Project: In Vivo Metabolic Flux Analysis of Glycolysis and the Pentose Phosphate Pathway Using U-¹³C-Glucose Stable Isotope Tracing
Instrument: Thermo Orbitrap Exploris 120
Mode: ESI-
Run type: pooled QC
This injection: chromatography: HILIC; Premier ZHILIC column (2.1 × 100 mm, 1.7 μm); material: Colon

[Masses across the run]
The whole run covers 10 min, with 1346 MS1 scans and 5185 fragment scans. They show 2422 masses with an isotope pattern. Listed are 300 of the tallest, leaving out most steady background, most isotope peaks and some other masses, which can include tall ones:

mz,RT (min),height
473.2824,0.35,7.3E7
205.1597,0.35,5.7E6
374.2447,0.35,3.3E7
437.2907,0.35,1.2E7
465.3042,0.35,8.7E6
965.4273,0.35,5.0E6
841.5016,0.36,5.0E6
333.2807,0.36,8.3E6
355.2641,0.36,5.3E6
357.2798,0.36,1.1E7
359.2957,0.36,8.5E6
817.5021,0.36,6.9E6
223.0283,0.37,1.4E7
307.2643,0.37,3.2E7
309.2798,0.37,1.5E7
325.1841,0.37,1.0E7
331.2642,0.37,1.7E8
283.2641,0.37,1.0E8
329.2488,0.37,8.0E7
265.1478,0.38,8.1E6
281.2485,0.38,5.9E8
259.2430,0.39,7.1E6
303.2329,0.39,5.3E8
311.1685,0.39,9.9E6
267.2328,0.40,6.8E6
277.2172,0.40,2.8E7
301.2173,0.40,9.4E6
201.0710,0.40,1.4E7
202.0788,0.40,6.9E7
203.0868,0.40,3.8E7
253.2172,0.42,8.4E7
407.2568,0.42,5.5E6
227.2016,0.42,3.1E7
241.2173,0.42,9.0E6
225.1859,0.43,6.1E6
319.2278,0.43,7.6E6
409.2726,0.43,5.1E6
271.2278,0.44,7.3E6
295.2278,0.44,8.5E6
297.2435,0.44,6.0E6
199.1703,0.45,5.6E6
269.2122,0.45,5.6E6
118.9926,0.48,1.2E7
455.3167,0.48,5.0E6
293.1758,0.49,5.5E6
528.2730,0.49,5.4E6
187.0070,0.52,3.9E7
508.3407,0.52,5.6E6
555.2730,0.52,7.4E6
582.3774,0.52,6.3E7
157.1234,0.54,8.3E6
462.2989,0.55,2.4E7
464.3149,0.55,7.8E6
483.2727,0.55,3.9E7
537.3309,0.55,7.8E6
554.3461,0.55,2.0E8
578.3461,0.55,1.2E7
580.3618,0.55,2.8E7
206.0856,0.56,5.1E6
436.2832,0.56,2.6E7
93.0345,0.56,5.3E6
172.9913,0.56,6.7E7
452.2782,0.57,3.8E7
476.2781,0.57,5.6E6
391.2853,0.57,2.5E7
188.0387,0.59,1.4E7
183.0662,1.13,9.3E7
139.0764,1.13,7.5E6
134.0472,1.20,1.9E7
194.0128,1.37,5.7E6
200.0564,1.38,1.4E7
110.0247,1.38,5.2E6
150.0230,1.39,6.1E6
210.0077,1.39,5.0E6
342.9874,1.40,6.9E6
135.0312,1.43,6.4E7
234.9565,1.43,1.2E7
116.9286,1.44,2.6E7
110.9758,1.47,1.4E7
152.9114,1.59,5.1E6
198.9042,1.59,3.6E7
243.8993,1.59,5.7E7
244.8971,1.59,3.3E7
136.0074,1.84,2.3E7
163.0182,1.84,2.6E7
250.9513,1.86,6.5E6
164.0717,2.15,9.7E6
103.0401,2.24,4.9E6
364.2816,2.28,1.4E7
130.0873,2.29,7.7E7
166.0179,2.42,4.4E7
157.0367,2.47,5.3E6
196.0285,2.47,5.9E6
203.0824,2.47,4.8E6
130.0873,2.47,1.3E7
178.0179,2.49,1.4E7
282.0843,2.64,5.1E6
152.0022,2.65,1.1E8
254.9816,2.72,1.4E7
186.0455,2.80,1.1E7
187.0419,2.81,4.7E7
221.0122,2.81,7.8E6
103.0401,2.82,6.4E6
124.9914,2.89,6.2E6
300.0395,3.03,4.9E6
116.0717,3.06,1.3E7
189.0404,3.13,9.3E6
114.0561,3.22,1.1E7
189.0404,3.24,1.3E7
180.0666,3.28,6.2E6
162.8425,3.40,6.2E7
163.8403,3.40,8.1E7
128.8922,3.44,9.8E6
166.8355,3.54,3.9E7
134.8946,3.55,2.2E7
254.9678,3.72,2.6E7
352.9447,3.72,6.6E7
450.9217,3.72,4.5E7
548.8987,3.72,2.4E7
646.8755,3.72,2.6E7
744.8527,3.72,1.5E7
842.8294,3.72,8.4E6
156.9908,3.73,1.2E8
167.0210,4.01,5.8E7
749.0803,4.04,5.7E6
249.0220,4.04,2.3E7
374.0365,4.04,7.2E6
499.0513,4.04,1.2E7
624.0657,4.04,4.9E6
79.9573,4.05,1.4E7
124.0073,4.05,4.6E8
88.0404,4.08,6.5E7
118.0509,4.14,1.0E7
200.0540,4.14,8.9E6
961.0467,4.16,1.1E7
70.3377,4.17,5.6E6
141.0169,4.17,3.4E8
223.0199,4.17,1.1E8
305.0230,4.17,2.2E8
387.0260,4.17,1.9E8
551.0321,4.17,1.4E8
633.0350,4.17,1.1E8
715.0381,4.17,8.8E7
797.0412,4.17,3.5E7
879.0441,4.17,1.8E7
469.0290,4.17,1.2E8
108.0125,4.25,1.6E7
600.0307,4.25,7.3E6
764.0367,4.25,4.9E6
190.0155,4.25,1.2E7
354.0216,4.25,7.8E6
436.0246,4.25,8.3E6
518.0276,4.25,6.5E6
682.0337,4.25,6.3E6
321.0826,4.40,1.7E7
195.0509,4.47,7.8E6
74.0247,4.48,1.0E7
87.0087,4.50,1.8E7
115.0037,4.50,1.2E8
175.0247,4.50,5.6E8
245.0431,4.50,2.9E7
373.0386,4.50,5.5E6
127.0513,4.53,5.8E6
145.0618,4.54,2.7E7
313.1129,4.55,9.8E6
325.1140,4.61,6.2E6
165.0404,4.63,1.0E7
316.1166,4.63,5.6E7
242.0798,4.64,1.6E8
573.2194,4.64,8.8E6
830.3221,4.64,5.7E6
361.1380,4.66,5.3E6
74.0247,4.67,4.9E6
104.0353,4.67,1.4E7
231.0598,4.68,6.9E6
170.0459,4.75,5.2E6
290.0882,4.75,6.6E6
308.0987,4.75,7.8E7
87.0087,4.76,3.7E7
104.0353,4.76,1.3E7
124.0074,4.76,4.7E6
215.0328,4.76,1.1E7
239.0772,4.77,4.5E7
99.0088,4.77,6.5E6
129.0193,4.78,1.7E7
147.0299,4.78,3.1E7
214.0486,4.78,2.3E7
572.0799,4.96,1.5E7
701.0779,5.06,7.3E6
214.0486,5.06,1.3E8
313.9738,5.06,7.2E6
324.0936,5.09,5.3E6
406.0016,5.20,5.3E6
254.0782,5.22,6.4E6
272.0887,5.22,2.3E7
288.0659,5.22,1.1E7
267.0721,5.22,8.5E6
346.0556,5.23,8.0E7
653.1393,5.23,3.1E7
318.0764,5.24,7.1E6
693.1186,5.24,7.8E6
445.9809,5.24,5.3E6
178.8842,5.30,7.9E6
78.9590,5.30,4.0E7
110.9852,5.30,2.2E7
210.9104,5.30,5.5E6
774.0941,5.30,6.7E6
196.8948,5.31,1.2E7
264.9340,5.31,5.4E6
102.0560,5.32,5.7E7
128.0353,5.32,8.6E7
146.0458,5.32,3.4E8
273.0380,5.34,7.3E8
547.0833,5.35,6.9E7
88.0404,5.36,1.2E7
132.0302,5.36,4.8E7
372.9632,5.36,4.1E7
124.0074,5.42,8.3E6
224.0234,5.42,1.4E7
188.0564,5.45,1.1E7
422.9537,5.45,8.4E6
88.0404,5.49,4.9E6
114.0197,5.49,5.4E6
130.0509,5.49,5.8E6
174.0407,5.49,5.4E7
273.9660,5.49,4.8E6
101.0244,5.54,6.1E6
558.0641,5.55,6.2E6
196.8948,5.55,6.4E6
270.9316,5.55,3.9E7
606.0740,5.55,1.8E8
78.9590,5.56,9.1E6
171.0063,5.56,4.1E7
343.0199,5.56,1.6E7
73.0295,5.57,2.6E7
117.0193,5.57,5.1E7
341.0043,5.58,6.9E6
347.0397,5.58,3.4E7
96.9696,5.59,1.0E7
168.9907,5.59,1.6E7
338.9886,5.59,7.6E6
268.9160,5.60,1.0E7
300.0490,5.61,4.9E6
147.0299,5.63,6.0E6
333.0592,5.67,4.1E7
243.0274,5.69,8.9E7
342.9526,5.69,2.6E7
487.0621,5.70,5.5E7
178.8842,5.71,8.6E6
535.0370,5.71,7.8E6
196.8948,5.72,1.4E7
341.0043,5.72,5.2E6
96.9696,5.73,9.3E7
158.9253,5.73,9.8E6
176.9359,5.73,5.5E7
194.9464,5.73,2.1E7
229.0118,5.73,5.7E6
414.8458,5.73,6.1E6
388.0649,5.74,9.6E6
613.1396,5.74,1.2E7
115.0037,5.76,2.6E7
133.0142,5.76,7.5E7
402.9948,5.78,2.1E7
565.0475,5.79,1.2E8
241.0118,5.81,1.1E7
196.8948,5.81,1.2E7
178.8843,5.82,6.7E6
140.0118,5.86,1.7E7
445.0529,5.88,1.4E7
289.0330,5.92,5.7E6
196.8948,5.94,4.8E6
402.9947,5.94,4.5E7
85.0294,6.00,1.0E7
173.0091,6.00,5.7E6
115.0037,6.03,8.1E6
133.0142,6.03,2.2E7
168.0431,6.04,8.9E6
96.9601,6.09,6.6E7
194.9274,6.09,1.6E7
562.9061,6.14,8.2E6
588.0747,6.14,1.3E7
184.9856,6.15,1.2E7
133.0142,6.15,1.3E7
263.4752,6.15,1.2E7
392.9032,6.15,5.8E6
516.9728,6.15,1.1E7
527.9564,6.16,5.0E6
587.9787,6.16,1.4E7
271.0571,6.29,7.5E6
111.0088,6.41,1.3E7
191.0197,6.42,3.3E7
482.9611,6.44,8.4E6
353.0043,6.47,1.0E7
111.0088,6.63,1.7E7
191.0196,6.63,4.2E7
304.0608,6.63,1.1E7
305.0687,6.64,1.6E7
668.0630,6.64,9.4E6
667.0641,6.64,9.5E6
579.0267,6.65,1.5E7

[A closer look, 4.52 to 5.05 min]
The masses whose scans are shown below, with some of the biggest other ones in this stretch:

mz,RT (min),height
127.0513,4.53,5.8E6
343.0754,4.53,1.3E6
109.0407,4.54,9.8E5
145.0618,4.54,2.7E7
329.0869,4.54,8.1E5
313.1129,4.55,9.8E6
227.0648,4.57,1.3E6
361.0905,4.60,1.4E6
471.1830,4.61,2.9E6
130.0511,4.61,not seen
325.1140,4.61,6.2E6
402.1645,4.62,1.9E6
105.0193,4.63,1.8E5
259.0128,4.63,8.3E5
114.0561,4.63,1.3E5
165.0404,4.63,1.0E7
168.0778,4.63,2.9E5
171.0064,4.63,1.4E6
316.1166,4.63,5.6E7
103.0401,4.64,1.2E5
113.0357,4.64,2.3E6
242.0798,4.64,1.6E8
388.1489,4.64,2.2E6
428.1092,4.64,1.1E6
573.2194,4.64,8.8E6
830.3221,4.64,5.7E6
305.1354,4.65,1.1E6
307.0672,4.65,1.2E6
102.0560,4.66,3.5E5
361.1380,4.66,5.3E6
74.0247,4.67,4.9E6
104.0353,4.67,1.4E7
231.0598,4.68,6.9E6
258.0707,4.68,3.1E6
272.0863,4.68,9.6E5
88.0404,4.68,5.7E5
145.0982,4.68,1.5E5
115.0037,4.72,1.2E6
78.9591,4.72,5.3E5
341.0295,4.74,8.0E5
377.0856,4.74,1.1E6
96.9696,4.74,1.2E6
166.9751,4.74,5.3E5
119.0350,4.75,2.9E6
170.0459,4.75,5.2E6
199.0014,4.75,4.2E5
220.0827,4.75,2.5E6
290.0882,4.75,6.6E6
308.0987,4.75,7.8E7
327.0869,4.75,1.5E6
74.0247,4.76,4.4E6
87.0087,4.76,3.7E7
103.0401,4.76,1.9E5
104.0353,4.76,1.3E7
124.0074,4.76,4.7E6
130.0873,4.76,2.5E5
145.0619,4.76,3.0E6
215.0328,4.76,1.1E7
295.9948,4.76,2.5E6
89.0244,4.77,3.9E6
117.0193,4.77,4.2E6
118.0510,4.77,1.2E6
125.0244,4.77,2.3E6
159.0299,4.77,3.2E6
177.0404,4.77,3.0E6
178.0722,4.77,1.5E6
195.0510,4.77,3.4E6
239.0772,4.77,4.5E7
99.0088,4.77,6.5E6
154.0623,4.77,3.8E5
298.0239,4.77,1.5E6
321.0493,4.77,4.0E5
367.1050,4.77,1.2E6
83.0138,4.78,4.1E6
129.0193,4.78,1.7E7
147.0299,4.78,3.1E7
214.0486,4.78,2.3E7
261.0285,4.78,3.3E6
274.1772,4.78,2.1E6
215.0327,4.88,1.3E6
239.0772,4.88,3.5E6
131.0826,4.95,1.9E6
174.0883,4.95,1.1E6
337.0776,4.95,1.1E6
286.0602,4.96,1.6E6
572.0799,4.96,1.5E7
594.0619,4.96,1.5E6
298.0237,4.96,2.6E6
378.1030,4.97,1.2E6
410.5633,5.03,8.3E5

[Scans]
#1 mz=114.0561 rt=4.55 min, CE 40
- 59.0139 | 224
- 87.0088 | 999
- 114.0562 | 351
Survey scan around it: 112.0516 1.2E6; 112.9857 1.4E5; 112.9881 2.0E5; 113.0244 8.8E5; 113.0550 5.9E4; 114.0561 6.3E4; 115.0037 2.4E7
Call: Ion formula C5H8NO2-; adduct and structure open. A better scan would help confirm this. Some main peaks are unassigned, so the spectrum may be mixed.

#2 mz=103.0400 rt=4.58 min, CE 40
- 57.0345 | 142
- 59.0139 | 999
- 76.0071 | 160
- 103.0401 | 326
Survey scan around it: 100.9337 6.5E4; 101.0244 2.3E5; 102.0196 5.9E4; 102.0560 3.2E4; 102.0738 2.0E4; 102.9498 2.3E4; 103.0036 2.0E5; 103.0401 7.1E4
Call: Ion formula C4H7O3-; adduct and structure open.
Peak formulas, by exact mass:
  103.0401 precursor
  59.0139 C2H3O2- (loss of C2H4O)
  57.0345 C3H5O- (loss of CH2O2)

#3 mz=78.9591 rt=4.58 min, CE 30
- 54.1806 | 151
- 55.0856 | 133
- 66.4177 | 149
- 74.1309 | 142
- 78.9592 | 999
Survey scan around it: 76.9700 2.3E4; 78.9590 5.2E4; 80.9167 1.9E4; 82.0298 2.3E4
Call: Ion formula O3P-; adduct and structure open. May be an in-source fragment.

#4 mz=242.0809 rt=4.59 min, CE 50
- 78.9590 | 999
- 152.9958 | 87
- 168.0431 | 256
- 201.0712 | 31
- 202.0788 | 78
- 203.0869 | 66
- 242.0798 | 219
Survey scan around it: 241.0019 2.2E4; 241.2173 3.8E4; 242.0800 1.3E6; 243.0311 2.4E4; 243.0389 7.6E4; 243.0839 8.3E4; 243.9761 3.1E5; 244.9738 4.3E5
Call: Ion formula C7H17NO6P-; adduct and structure open.
Peak formulas, by exact mass:
  242.0798 precursor
  168.0431 C4H11NO4P- (loss of C3H6O2)
  152.9958 C3H6O5P- (loss of C4H11NO)
  78.9590 O3P-

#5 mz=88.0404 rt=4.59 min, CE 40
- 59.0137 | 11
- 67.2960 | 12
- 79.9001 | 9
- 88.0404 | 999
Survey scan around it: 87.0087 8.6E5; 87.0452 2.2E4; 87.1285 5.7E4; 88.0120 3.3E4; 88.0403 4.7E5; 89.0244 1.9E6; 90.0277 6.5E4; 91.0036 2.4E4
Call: Ion formula C3H6NO2-; adduct and structure open. A better scan would help confirm this.

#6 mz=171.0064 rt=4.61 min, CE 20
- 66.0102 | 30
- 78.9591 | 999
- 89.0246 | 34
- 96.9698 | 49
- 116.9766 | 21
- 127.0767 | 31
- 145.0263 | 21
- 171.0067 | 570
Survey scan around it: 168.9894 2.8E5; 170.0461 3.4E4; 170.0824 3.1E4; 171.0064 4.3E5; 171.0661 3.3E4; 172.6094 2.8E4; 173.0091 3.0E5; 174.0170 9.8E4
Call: Ion C3H8O6P-, likely [M-H]- of C3H9O6P; structure open. A better scan would help confirm this.
Ranked candidates for C3H9O6P [M-H]-:
  Glycerol 3-phosphate, O=P(O)(O)OCC(O)CO (0.28)
  none of these (0.72)
Peak formulas, by exact mass:
  171.0067 precursor
  96.9698 H2O4P- (loss of C3H6O2)
  78.9591 O3P- (loss of C3H8O3)

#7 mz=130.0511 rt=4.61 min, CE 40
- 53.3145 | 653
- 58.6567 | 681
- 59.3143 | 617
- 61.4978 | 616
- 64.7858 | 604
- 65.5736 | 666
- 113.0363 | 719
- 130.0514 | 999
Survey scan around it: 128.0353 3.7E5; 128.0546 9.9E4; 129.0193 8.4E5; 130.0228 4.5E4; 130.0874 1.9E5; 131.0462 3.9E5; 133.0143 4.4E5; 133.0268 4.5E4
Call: Ion formula C5H8NO3-; adduct and structure open. A better scan would help confirm this.

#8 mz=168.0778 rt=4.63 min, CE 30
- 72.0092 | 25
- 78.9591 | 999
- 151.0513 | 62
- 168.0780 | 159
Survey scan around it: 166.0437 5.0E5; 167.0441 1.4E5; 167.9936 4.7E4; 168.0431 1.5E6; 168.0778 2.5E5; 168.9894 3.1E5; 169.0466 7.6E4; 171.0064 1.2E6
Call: Ion formula C7H10N3O2-; adduct and structure open. A better scan would help confirm this. Some main peaks are unassigned, so the spectrum may be mixed. The spectrum may be mixed.

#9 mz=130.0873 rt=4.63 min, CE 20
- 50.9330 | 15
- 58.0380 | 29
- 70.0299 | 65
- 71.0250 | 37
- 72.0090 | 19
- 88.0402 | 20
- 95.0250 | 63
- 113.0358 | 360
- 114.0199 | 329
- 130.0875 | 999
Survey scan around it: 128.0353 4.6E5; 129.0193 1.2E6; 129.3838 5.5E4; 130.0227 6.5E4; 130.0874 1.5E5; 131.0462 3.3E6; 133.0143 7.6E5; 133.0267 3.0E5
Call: Ion C6H12NO2-, likely [M-H]- of C6H13NO2; structure open.

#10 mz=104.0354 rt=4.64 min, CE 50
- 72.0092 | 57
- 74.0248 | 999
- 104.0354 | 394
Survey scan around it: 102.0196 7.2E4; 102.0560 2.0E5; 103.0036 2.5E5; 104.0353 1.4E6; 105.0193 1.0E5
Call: C3H7NO3, seen as [M-H]-; assigned to SERINE, NC(CO)C(=O)O. Likely class: Carboxylic acids and derivatives.
Ranked candidates for C3H7NO3 [M-H]-:
  SERINE, NC(CO)C(=O)O (0.91)
  none of these (0.09)
Peak formulas, by exact mass:
  104.0354 precursor
  74.0248 C2H4NO2- glycinate
  72.0092 C2H2NO2- (loss of CH4O)

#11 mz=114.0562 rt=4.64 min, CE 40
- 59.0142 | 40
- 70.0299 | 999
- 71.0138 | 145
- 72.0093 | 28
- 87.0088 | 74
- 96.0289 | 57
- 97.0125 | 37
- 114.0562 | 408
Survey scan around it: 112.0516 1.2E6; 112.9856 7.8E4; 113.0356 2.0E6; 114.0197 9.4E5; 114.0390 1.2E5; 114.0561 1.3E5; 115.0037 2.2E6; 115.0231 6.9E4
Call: Ion formula C5H8NO2-; adduct and structure open.
Peak formulas, by exact mass:
  114.0562 precursor
  71.0138 C3H3O2- (loss of C2H5N)
  70.0299 C3H4NO- (loss of C2H4O)
  59.0142 C2H3O2- (loss of C3H5N)

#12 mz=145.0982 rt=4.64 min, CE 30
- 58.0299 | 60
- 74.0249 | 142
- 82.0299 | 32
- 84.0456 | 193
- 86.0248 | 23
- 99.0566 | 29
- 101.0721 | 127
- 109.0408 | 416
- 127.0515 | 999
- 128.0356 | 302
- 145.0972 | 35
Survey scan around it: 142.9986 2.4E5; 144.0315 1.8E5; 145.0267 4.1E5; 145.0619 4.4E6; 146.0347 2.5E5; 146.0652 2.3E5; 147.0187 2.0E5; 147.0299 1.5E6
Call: Ion formula C6H13N2O2-; adduct and structure open. The spectrum may be mixed.

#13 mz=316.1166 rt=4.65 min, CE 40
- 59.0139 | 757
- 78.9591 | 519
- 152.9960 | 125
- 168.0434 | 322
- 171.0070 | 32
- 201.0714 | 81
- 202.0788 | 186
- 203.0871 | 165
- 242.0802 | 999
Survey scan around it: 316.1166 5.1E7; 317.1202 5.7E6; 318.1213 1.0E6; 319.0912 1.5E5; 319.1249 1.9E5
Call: C8H20NO6P, seen as [M+CH3COO]-; assigned to Glycero-3-phosphocholine, C[N+](C)(C)CCOP(=O)([O-])OCC(O)CO. Likely class: Glycerophospholipids.
Ranked candidates for C8H20NO6P [M+CH3COO]-:
  Glycero-3-phosphocholine, C[N+](C)(C)CCOP(=O)([O-])OCC(O)CO (0.98)
  none of these (0.02)
Peak formulas, by exact mass:
  242.0802 C7H17NO6P- from *[N+](C)(C)CCOP(=O)([O-])OCC(O)CO
  168.0434 C4H11NO4P-
  152.9960 C3H6O5P- glycerophosphate minus water
  78.9591 O3P- metaphosphate
  59.0139 C2H3O2-

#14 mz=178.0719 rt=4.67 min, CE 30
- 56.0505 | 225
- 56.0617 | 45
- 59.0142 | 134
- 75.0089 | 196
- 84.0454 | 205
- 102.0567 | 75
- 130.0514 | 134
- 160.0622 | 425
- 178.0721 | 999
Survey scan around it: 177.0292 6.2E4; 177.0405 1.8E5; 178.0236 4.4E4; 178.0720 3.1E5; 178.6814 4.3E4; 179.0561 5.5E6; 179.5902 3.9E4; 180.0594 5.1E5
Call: Ion formula C6H12NO5-; adduct and structure open.
Ranked candidates for C6H13NO5 [M-H]-:
  Tricine, O=C(O)CNC(CO)(CO)CO (0.49)
  2-(2,3,4-trihydroxybutylamino)acetic acid, O=C(O)CNCC(O)C(O)CO (0.13)
  O=C(O)C[N+]([O-])(CCO)CCO (in silico) (0.03)
  none of these (0.35)
Peak formulas, by exact mass:
  178.0721 precursor
  160.0622 C6H10NO4- (loss of H2O)
  130.0514 C5H8NO3- (loss of CH4O2)
  102.0567 C4H8NO2- (loss of C2H4O3)
  84.0454 C4H6NO- (loss of C2H6O4)
  75.0089 C2H3O3-
  59.0142 C2H3O2-
  56.0505 C3H6N-

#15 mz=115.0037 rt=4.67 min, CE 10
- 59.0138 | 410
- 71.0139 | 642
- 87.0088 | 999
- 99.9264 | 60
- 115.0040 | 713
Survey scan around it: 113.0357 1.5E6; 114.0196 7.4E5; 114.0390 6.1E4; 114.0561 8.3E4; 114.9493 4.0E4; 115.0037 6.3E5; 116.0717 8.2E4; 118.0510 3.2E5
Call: Ion C4H3O4-, likely [M-H]- of C4H4O4; structure open.
Ranked candidates for C4H4O4 [M-H]-:
  2-formyloxyprop-2-enoic acid, C=C(OC=O)C(=O)O (0.08)
  3,3-dihydroxyfuran-2-one, O=C1OC=CC1(O)O (0.07)
  Formylpyruvate, O=CCC(=O)C(=O)O (0.04)
  none of these (0.81)
Peak formulas, by exact mass:
  115.0040 precursor
  87.0088 C3H3O3- (loss of CO)
  71.0139 C3H3O2- (loss of CO2)
  59.0138 C2H3O2- (loss of C2O2)

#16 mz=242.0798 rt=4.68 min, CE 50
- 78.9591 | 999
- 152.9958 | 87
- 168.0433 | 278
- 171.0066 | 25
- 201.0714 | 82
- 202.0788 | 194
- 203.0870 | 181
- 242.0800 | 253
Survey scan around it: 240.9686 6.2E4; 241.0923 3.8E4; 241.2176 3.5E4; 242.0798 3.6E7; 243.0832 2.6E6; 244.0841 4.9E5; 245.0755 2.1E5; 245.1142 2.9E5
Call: Ion formula C7H17NO6P-; adduct and structure open.
Peak formulas, by exact mass:
  242.0800 precursor
  168.0433 C4H11NO4P- (loss of C3H6O2)
  152.9958 C3H6O5P- (loss of C4H11NO)
  78.9591 O3P-

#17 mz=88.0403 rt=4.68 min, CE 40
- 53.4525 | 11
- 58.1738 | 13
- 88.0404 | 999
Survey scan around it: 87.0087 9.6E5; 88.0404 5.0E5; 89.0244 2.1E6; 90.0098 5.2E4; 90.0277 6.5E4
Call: Ion formula C3H6NO2-; adduct and structure open. A better scan would help confirm this.

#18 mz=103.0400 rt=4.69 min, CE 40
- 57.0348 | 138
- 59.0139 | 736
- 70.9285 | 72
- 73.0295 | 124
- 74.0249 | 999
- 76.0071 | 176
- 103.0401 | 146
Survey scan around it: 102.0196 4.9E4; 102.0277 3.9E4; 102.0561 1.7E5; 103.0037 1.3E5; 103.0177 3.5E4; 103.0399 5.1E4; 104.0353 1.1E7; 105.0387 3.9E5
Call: Ion formula C4H7O3-; adduct and structure open. The spectrum may be mixed.

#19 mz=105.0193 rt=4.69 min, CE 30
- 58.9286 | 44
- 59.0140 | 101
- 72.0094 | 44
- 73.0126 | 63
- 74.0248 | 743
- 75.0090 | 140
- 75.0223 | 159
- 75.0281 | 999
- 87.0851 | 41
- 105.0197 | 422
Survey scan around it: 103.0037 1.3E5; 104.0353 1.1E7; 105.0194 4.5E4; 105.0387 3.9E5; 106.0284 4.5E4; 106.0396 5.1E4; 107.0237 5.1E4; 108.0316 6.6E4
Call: Ion formula C3H5O4-; adduct and structure open. Some main peaks are unassigned, so the spectrum may be mixed. The spectrum may be mixed.

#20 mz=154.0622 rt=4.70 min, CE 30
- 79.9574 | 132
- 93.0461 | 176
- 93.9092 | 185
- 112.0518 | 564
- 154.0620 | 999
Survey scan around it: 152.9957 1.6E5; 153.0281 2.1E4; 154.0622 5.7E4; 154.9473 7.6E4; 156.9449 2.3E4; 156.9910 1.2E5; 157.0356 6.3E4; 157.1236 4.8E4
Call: Ion C6H8N3O2-, likely [M-H]- of C6H9N3O2; structure open.
Ranked candidates for C6H9N3O2 [M-H]-:
  histidine, NC(Cc1c[nH]cn1)C(=O)O (0.30)
  none of these (0.70)
Peak formulas, by exact mass:
  154.0620 precursor
  112.0518 C4H6N3O- (loss of C2H2O)
  93.0461 C5H5N2- (loss of CH3NO2)

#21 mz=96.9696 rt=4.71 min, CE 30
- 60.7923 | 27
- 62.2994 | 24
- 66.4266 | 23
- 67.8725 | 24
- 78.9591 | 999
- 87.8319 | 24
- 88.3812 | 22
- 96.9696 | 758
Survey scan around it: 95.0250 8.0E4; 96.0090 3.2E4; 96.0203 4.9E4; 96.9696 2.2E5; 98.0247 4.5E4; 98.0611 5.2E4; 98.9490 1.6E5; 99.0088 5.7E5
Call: Ion formula H2O4P-; adduct and structure open. May be an in-source fragment.
Peak formulas, by exact mass:
  96.9696 precursor
  78.9591 O3P- (loss of H2O)

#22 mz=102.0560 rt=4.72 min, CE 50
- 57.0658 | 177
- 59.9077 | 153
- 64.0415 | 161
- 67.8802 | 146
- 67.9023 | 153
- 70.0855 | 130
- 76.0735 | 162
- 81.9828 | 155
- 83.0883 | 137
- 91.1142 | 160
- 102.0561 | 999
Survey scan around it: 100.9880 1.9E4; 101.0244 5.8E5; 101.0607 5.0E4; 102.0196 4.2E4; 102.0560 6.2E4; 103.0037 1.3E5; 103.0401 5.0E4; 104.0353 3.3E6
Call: Best ion formula, uncertain: C4H8NO2-.

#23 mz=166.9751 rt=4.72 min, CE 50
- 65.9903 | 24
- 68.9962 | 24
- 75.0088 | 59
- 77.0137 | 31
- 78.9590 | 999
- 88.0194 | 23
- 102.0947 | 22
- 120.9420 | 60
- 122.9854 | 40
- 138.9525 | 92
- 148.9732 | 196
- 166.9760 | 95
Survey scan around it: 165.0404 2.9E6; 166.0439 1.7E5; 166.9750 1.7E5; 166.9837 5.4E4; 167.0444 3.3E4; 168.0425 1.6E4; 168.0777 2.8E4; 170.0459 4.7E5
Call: Ion C3H4O6P-, likely [M-H]- of C3H5O6P; structure open.
Ranked candidates for C3H5O6P [M-H]-:
  Phosphoenolpyruvate, C=C(OP(=O)(O)O)C(=O)O (0.15)
  phosphono 2-oxopropanoate, CC(=O)C(=O)OP(=O)(O)O (0.05)
  phosphono prop-2-eneperoxoate, C=CC(=O)OOP(=O)(O)O (0.04)
  none of these (0.76)
Peak formulas, by exact mass:
  166.9760 precursor
  78.9590 O3P- (loss of C3H4O3)
  75.0088 C2H3O3- (loss of CHO3P)

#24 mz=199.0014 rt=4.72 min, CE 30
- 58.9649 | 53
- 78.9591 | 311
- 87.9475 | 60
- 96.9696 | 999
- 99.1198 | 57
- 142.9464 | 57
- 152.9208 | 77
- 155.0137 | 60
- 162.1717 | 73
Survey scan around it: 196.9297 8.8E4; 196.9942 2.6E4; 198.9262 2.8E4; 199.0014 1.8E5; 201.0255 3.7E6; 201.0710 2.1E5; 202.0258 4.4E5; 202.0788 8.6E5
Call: Ion formula C4H8O7P-; adduct and structure open.
Peak formulas, by exact mass:
  96.9696 H2O4P-
  78.9591 O3P-

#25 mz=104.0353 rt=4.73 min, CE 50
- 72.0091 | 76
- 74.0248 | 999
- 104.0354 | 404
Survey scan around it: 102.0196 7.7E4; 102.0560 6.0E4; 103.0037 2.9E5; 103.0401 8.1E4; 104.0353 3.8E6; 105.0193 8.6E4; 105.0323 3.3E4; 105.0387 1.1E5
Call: C3H7NO3, seen as [M-H]-; assigned to SERINE, NC(CO)C(=O)O. Likely class: Carboxylic acids and derivatives.
Ranked candidates for C3H7NO3 [M-H]-:
  SERINE, NC(CO)C(=O)O (0.91)
  none of these (0.09)
Peak formulas, by exact mass:
  104.0354 precursor
  74.0248 C2H4NO2- glycinate
  72.0091 C2H2NO2- (loss of CH4O)

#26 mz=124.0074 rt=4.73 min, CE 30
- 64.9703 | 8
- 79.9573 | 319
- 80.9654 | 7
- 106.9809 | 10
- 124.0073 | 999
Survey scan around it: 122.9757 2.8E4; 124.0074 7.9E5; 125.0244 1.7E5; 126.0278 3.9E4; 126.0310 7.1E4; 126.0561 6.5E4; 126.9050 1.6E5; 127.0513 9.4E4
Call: Likely Taurine, NCCS(=O)(=O)O (C2H7NO3S, [M-H]-). Likely class: Organic sulfonic acids and derivatives.
Ranked candidates for C2H7NO3S [M-H]-:
  Taurine, NCCS(=O)(=O)O (0.77)
  none of these (0.23)

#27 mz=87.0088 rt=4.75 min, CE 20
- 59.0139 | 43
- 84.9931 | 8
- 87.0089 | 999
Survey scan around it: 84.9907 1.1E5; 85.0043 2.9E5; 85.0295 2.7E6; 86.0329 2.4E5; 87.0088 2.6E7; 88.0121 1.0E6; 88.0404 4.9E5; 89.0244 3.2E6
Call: Ion C3H3O3-, likely [M-H]- of C3H4O3; structure open. A better scan would help confirm this.
Ranked candidates for C3H4O3 [M-H]-:
  Pyruvic acid, CC(=O)C(=O)O (0.37)
  3-Oxopropanoic acid, O=CCC(=O)O (0.03)
  none of these (0.60)
Peak formulas, by exact mass:
  87.0089 precursor
  59.0139 C2H3O2- (loss of CO)

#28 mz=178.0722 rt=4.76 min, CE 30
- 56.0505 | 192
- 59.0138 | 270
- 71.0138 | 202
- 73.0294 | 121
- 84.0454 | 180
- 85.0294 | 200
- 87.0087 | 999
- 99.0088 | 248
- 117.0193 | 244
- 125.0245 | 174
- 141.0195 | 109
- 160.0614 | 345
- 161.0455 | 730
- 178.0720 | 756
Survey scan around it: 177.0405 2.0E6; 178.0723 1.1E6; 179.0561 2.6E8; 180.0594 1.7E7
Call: Ion C6H12NO5-, likely [M-H]- of C6H13NO5; structure open.
Peak formulas, by exact mass:
  178.0720 precursor
  161.0455 C6H9O5- (loss of NH3)
  160.0614 C6H10NO4- (loss of H2O)
  125.0245 C6H5O3- (loss of 2 H2O + NH3)
  117.0193 C4H5O4- (loss of C2H7NO)
  99.0088 C4H3O3-
  87.0087 C3H3O3- (loss of C3H9NO2)
  85.0294 C4H5O2- (loss of C2H7NO3)
  84.0454 C4H6NO- (loss of C2H6O4)
  73.0294 C3H5O2-
  71.0138 C3H3O2-
  59.0138 C2H3O2-
  56.0505 C3H6N-

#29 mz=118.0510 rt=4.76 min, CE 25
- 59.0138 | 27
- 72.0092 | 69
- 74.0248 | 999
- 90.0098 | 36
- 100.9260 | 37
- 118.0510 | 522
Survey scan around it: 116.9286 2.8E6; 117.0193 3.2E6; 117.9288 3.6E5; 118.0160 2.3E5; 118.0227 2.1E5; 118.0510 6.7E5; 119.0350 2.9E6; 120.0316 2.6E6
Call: Likely threonine, CC(O)C(N)C(=O)O (C4H9NO3, [M-H]-). Likely class: Carboxylic acids and derivatives. The spectrum may be mixed.
Ranked candidates for C4H9NO3 [M-H]-:
  threonine, CC(O)C(N)C(=O)O (0.80)
  1-amino-1,3-dihydroxybutan-2-one, CC(O)C(=O)C(N)O (0.04)
  none of these (0.16)
Peak formulas, by exact mass:
  118.0510 precursor
  74.0248 C2H4NO2- glycinate
  72.0092 C2H2NO2- (loss of C2H6O)

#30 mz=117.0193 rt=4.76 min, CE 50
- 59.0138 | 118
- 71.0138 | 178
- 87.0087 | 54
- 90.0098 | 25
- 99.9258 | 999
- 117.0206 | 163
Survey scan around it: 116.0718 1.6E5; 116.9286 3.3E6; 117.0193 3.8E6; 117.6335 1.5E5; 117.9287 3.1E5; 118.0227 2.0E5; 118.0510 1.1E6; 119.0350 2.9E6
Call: Ion formula C4H5O4-; adduct and structure open.

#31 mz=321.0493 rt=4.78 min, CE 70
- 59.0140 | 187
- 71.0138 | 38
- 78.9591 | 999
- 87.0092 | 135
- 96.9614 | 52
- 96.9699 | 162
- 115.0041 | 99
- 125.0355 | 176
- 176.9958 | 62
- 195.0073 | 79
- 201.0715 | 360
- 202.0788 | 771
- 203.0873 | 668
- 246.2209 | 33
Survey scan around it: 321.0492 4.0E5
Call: Best ion formula, uncertain: C10H14N2O8P-. This spectrum alone may not be enough to confirm it.

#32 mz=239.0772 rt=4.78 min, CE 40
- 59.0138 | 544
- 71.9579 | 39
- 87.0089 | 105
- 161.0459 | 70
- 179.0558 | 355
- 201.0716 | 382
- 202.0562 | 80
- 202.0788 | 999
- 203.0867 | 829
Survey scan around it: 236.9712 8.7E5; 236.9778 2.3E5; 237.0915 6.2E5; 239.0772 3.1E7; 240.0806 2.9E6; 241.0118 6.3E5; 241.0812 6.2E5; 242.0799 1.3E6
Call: Ion formula C8H15O8-; adduct and structure open. A better scan would help confirm this. Some main peaks are unassigned, so the spectrum may be mixed.

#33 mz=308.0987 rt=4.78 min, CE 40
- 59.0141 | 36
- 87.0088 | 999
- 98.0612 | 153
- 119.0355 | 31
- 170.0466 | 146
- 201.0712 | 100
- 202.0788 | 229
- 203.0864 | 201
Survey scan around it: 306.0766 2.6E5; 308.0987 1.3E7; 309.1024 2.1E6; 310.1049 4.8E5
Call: [M-H]- of C11H19NO9. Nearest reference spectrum N-acetylneuraminate, N(C(C)=O)C1C(O)CC(O)(C(=O)O)OC1C(O)C(O)CO; the fit is partial, so an isomer is as likely. The isomer Aceneuramic acid (CC(=O)NC(C(O)CC(=O)C(=O)O)C(O)C(O)C(O)CO) fits about as well. (Organooxygen compounds).
Peak formulas, by exact mass:
  170.0466 C7H8NO4-
  119.0355 C4H7O4-
  98.0612 C5H8NO-
  87.0088 C3H3O3-
  59.0141 C2H3O2-

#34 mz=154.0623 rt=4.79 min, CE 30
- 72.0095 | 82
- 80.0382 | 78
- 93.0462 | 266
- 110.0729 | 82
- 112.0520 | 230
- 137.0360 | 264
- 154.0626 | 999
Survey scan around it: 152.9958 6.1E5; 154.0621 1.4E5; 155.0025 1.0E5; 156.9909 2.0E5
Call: Likely histidine, NC(Cc1c[nH]cn1)C(=O)O (C6H9N3O2, [M-H]-). Likely class: Carboxylic acids and derivatives.
Ranked candidates for C6H9N3O2 [M-H]-:
  histidine, NC(Cc1c[nH]cn1)C(=O)O (0.72)
  NC(Cc1cn2n1C2)C(=O)O (0.10)
  none of these (0.18)
Peak formulas, by exact mass:
  154.0626 precursor
  137.0360 C6H5N2O2- (loss of NH3)
  112.0520 C4H6N3O- (loss of C2H2O)
  110.0729 C5H8N3- (loss of CO2)
  93.0462 C5H5N2- (loss of CH3NO2)
  80.0382 C4H4N2-•
  72.0095 C2H2NO2- (loss of C4H6N2)

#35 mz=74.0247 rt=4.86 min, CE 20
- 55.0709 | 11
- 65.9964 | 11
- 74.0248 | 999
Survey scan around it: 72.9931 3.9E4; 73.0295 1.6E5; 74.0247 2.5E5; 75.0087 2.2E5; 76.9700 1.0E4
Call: Comes out with scan 25, whose fragments include this mass, so it may be a piece broken off in the ion source. Going by this scan only: Ion formula C2H4NO2-; adduct and structure open. May be an in-source fragment.

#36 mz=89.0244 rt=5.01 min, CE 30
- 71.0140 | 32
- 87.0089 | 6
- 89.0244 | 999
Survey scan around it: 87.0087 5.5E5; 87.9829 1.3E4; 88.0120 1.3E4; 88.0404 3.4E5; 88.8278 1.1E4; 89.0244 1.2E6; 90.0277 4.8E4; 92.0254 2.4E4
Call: Ion C3H5O3-, likely [M-H]- of C3H6O3; structure open. A better scan would help confirm this.
Peak formulas, by exact mass:
  89.0244 precursor
  71.0140 C3H3O2- (loss of H2O)

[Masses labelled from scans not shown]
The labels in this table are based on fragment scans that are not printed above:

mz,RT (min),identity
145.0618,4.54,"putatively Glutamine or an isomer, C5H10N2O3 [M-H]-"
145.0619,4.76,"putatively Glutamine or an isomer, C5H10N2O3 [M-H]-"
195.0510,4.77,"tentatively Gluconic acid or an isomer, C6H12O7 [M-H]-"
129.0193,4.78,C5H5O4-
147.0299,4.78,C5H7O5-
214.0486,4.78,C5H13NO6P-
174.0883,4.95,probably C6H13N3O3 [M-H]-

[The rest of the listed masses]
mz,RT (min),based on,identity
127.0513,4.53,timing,probably [M-H-H2O]- of the molecule that gives 145.0618 (putatively Glutamine or an isomer)
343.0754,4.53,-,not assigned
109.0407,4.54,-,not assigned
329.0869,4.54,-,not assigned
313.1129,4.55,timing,probably [2M+Na-2H]- of the molecule that gives 145.0618 (putatively Glutamine or an isomer)
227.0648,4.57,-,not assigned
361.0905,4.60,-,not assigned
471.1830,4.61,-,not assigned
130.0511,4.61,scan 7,"probably C5H8NO3- (not in the survey scan, so doubtful)"
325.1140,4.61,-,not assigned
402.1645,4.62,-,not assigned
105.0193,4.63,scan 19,probably C3H5O4- (the spectrum may be mixed)
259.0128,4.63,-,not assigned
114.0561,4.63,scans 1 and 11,probably C5H8NO2- (the spectrum may be mixed)
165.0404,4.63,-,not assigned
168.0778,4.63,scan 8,probably C7H10N3O2- (the spectrum may be mixed)
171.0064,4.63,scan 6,probably C3H9O6P [M-H]-
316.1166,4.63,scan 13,"Glycero-3-phosphocholine, C8H20NO6P [M+CH3COO]-"
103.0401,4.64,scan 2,C4H7O3-
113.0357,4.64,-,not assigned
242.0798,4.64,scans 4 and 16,C7H17NO6P-
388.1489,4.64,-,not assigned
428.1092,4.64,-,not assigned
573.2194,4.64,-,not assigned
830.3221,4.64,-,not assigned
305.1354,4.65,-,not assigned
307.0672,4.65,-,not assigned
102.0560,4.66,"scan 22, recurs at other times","tentatively C4H8NO2- (perhaps background, or a peak's tail)"
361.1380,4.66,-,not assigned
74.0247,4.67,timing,probably an in-source fragment of the molecule that gives 104.0353 (SERINE)
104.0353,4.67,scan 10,"SERINE, C3H7NO3 [M-H]-"
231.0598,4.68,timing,probably [2M+Na-2H]- of the molecule that gives 104.0353 (SERINE)
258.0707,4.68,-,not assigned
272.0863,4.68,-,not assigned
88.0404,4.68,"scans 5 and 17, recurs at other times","probably C3H6NO2- (perhaps background, or a peak's tail)"
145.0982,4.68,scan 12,probably C6H13N2O2- (the spectrum may be mixed)
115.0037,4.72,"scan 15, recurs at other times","probably C4H4O4 [M-H]- (perhaps background, or a peak's tail)"
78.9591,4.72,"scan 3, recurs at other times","probably O3P- (perhaps background, or a peak's tail)"
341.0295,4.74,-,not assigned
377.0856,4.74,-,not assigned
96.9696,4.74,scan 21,probably H2O4P-
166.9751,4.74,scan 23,probably C3H5O6P [M-H]-
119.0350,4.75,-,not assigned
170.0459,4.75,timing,probably an in-source fragment of the molecule that gives 308.0987 (tentatively N-acetylneuraminate or an isomer)
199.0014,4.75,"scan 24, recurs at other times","C4H8O7P- (perhaps background, or a peak's tail)"
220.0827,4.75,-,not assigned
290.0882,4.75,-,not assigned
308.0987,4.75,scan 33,"tentatively N-acetylneuraminate or an isomer, C11H19NO9 [M-H]-"
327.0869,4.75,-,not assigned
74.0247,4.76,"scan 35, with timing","C2H4NO2-, probably an in-source fragment of the molecule that gives 104.0353 (SERINE)"
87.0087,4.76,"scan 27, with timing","C3H3O3-, probably an in-source fragment of the molecule that gives 308.0987 (tentatively N-acetylneuraminate or an isomer)"
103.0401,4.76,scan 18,probably C4H7O3- (the spectrum may be mixed)
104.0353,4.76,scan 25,"SERINE, C3H7NO3 [M-H]-"
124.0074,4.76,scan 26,"likely Taurine, C2H7NO3S [M-H]-"
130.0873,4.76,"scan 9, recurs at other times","probably C6H13NO2 [M-H]- (perhaps background, or a peak's tail)"
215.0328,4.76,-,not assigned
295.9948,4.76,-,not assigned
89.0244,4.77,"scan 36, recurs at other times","probably C3H6O3 [M-H]- (perhaps background, or a peak's tail)"
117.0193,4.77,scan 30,probably C4H5O4-
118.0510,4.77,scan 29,"likely threonine, C4H9NO3 [M-H]- (the spectrum may be mixed)"
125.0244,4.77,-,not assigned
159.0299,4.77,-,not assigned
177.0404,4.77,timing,probably [M-H-H2O]- of the molecule that gives 195.0510 (tentatively Gluconic acid or an isomer)
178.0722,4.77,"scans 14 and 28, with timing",probably [M+CH3COO]- of the molecule that gives 118.0510 (likely threonine)
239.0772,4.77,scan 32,probably C8H15O8- (the spectrum may be mixed)
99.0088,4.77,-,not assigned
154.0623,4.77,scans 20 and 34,"likely histidine, C6H9N3O2 [M-H]-"
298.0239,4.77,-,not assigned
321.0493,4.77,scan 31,tentatively C10H14N2O8P-
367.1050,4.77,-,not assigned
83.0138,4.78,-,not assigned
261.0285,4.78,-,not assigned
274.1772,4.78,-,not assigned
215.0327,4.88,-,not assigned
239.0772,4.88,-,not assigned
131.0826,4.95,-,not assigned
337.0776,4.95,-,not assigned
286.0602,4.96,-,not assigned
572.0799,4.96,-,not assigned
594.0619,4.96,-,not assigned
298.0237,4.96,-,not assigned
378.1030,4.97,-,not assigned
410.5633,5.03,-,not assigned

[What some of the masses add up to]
- At 4.54 min, 3 masses probably come from one molecule, putatively Glutamine or an isomer (C5H10N2O3): 145.0618 [M-H]-, 127.0513 [M-H-H2O]- and 313.1129 [2M+Na-2H]-.
- At 4.67 min, 3 masses probably come from one molecule, SERINE (C3H7NO3): 104.0353 [M-H]-, 231.0598 [2M+Na-2H]- and 74.0247 fragment.
- At 4.75 min, 3 masses probably come from one molecule, tentatively N-acetylneuraminate or an isomer (C11H19NO9): 308.0987 [M-H]-, 87.0087 fragment and 170.0459 fragment.
- At 4.76 min, 2 masses probably come from one molecule, SERINE (C3H7NO3): 104.0353 [M-H]- and 74.0247 fragment.
- At 4.77 min, 2 masses probably come from one molecule, likely threonine (C4H9NO3): 118.0510 [M-H]- and 178.0722 [M+CH3COO]-.
- At 4.77 min, 2 masses probably come from one molecule, tentatively Gluconic acid or an isomer (C6H12O7): 195.0510 [M-H]- and 177.0404 [M-H-H2O]-.